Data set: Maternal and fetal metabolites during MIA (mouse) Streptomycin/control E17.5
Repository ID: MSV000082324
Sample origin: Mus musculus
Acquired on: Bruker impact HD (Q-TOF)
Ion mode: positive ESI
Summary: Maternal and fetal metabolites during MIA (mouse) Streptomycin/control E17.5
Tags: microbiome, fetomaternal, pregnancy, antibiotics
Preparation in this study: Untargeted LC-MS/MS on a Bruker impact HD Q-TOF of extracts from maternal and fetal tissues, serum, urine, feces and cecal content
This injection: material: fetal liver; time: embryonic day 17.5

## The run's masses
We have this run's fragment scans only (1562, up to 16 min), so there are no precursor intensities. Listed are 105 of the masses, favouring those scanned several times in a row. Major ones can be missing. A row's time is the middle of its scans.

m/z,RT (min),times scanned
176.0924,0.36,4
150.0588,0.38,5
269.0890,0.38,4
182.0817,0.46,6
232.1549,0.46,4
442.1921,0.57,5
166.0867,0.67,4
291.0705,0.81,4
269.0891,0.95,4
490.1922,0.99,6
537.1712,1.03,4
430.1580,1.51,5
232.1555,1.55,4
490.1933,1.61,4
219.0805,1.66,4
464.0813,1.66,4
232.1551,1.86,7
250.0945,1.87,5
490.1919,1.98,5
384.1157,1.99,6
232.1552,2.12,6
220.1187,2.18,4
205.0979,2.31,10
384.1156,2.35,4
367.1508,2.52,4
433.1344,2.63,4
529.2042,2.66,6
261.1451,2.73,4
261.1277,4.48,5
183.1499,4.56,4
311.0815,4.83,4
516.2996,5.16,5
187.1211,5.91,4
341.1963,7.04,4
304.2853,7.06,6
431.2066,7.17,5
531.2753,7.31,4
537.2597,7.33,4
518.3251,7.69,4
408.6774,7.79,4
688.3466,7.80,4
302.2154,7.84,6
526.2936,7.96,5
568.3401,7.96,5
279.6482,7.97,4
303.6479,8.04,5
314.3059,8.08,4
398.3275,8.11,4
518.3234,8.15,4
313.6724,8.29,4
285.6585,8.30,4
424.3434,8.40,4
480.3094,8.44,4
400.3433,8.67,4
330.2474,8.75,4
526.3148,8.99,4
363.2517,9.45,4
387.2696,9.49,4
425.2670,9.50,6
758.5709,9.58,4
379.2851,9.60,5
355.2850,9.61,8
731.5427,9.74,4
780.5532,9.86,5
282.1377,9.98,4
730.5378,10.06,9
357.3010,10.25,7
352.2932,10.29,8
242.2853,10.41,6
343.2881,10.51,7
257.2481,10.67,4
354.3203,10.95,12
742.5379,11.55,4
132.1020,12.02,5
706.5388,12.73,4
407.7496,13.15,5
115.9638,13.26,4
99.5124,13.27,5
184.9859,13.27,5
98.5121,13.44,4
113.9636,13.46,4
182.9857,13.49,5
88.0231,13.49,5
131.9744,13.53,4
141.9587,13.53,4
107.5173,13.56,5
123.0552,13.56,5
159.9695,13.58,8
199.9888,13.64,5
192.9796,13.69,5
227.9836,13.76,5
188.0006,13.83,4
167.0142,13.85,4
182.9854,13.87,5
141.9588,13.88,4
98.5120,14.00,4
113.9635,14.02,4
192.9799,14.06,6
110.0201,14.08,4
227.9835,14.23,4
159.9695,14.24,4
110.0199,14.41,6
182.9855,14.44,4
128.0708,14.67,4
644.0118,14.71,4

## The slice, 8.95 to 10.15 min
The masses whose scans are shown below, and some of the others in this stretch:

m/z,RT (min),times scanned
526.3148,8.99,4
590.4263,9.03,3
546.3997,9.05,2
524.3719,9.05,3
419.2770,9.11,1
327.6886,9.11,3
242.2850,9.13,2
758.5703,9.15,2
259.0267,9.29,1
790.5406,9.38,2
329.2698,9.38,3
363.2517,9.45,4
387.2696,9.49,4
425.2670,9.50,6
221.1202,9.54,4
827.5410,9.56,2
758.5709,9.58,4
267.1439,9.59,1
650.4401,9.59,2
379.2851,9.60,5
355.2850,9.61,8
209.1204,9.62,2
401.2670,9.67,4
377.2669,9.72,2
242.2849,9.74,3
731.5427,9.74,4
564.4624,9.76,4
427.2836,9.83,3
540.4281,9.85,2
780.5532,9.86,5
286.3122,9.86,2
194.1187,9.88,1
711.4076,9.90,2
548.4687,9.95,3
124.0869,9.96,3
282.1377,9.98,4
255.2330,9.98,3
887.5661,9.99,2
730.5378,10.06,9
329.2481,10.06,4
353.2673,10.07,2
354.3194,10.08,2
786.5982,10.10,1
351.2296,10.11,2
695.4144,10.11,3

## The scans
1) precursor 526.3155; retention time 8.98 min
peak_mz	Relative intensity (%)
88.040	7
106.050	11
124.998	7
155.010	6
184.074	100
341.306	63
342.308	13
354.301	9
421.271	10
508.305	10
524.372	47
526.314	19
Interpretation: [M+H]+ of LPS 18:0, C24H48NO9P. (p = 0.92).
Fragment ions: 526.314 = precursor; 508.305 = C24H47NO8P+ (H2O lost); 421.271 = C21H42O6P+; 354.301 = C21H40NO3+; 341.306 = C21H41O3+; 184.074 = C5H15NO4P+; 155.010 = C3H8O5P+; 106.050 = C3H8NO3+; 88.040 = C3H6NO2+

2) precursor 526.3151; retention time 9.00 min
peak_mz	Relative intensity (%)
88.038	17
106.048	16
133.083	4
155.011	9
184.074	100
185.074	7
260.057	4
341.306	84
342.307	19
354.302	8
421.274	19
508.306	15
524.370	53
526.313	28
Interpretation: [M+H]+ of LPS 18:0, C24H48NO9P. (p = 0.91).
Fragment ions: 526.313 = precursor; 508.306 = C24H47NO8P+ (H2O lost); 354.302 = C21H40NO3+; 341.306 = C21H41O3+; 184.074 = C5H15NO4P+; 155.011 = C3H8O5P+

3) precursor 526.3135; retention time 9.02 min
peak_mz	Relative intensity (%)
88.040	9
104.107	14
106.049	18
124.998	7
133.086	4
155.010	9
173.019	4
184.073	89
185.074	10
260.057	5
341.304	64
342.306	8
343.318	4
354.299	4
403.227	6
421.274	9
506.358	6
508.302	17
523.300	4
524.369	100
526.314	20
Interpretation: Composition C24H49NO9P+; not identified further. A better scan would help confirm this.

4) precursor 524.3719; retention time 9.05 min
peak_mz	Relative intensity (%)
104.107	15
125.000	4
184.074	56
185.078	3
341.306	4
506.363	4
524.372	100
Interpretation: lysophosphatidylcholine; LPC 18:0; C26H54NO7P; [M+H]+.
Fragment ions: 524.372 = precursor; 506.363 = C26H53NO6P+ (H2O lost); 341.306 = C21H41O3+; 184.074 = C5H15NO4P+; 125.000 = C2H6O4P+; 104.107 = C5H14NO+

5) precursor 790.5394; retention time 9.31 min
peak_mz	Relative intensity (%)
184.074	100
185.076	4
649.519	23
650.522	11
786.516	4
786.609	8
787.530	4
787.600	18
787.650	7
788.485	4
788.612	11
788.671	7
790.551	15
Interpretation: Composition C45H77NO8P+; not identified further. A better scan would help confirm this. (p = 0.95).
Fragment ions: 184.074 = C5H15NO4P+

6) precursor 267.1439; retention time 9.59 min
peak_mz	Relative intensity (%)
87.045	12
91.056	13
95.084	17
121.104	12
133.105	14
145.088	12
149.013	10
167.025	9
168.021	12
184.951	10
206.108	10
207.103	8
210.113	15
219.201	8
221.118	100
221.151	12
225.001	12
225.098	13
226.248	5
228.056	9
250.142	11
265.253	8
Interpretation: Losses from the precursor: C3H6 to 225.098. Fragments with one fitting formula: 87.045 C4H7O2+. No confident formula. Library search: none.

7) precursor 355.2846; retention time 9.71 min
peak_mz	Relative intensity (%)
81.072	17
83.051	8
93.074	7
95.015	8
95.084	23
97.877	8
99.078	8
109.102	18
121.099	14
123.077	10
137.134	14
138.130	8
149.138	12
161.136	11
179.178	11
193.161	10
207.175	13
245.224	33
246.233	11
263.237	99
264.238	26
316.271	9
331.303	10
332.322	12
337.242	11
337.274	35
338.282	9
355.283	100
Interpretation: Probably MG 18:2, C21H38O4, as [M+H]+.

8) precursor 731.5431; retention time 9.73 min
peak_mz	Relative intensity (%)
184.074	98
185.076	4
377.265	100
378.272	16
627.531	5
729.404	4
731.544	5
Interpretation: Composition C40H77NO8P+; not identified further. The selected precursor is its M+1 isotope peak.

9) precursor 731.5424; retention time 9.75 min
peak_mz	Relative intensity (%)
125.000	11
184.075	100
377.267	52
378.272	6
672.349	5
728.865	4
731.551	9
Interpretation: Composition C40H77NO8P+; not identified further. The selected precursor is its M+1 isotope peak.

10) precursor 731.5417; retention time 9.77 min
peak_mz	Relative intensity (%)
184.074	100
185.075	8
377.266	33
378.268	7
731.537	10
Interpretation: A weak lead: PC 32:2, C40H76NO8P, [M+H]+. The selected precursor is its M+1 isotope peak. (p = 0.66)

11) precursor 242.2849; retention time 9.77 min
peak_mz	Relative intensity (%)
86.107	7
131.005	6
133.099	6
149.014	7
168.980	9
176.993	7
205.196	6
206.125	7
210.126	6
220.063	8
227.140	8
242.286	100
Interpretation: Tentative composition C16H36N+.

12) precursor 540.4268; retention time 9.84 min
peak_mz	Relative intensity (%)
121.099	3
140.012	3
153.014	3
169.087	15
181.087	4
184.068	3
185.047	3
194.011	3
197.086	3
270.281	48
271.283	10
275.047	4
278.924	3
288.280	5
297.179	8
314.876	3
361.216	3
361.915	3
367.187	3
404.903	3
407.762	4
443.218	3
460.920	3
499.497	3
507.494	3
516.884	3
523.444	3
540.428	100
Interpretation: Tentative composition C31H58NO6+. (p = 0.57).
Fragment ions: 540.428 = precursor; 270.281 = C17H36NO+; 181.087 = C10H13O3+; 169.087 = C9H13O3+

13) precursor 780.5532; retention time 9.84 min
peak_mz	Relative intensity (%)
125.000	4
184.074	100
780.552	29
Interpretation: Likely formula C44H78NO8P ([M+H]+, ion C44H79NO8P+). A better scan would help confirm this. (p = 0.83).
Fragment ions: 780.552 = precursor; 184.074 = C5H15NO4P+; 125.000 = C2H6O4P+

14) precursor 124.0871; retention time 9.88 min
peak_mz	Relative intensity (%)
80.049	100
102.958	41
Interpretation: Likely formula C6H9N3 ([M+H]+, ion C6H10N3+). A better scan would help confirm this. (p = 0.79).
Fragment ions: 80.049 = C5H6N+ (CH4N2 lost)

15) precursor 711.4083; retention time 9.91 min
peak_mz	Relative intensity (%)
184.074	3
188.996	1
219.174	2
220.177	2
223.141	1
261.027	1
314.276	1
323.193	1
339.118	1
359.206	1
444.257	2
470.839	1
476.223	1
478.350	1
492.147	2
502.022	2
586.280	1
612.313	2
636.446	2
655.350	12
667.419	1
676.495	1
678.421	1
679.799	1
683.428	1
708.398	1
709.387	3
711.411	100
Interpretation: Tentative composition C39H60NaO10+.

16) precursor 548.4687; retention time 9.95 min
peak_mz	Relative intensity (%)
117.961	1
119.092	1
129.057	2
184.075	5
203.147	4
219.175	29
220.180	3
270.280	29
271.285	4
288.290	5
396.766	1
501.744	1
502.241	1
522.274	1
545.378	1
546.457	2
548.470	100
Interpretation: Tentative composition C34H62NO4+. (p = 0.55).
Fragment ions: 548.470 = precursor; 288.290 = C17H38NO2+; 270.280 = C17H36NO+; 219.175 = C15H23O+

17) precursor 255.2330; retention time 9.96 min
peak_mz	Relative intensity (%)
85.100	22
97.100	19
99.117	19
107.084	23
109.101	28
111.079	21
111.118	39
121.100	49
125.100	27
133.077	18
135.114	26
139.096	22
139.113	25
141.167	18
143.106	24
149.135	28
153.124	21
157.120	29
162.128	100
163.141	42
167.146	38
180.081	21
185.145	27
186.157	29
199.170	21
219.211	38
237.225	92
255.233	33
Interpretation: Tentative composition C16H31O2+.

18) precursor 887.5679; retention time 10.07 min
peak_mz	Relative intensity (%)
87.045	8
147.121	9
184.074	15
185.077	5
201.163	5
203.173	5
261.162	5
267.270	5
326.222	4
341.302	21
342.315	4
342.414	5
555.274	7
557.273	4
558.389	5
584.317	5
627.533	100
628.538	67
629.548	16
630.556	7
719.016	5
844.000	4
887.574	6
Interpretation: Tentative composition C47H84O13P+.

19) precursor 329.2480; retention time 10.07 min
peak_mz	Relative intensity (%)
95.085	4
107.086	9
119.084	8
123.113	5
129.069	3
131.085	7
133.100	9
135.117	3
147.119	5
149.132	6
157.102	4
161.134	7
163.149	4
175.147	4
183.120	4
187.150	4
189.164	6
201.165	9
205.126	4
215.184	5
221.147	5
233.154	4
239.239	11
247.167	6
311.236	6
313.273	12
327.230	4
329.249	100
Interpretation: Composition C22H33O2+; not identified further. A better scan would help confirm this.

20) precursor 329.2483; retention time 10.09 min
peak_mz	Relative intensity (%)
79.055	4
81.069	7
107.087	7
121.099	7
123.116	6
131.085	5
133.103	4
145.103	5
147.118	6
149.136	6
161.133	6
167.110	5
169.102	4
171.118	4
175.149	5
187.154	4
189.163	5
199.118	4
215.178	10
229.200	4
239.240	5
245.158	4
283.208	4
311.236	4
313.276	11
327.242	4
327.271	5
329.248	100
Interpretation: Composition C22H33O2+; not identified further.

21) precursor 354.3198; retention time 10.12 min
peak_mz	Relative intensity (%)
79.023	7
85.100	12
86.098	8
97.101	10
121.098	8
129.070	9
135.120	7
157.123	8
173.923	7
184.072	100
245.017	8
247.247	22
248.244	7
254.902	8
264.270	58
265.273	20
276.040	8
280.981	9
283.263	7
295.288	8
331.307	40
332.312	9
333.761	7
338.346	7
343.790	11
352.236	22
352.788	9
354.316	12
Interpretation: Fragments with one fitting formula: 129.070 C10H9+, 121.098 C4H13N2O2+, 97.101 C7H13+. No confident formula. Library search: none.

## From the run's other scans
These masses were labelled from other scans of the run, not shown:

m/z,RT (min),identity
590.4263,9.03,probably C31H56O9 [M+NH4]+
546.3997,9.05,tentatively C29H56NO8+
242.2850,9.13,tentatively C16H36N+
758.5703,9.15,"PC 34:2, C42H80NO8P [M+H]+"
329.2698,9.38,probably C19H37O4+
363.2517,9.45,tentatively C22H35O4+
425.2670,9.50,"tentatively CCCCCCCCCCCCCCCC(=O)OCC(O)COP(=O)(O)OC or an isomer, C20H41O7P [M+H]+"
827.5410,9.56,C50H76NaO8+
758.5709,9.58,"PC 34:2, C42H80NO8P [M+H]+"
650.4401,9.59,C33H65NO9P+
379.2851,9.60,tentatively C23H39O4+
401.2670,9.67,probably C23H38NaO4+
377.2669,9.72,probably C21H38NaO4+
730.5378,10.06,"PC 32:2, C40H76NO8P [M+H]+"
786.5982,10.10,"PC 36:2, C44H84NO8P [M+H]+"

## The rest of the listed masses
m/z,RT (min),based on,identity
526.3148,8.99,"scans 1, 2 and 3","LPS 18:0, C24H48NO9P [M+H]+"
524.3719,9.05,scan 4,"LPC 18:0, C26H54NO7P [M+H]+"
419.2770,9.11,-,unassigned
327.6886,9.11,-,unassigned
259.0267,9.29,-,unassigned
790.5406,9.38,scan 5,probably C45H77NO8P+
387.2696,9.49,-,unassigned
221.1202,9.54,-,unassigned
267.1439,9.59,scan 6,unassigned
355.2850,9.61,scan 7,"likely MG 18:2, C21H38O4 [M+H]+"
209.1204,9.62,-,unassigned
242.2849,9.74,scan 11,tentatively C16H36N+
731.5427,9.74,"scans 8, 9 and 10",perhaps an isotope peak of C40H77NO8P+
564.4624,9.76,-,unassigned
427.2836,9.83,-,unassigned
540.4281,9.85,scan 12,tentatively C31H58NO6+
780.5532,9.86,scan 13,probably C44H78NO8P [M+H]+
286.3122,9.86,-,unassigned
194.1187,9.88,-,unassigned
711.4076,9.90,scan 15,tentatively C39H60NaO10+
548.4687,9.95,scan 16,tentatively C34H62NO4+
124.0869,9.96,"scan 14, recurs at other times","probably C6H9N3 [M+H]+ (perhaps background, or a peak's tail)"
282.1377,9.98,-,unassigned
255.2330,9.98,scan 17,tentatively C16H31O2+
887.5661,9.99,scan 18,tentatively C47H84O13P+
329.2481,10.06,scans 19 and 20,probably C22H33O2+
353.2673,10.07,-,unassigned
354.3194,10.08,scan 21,unassigned
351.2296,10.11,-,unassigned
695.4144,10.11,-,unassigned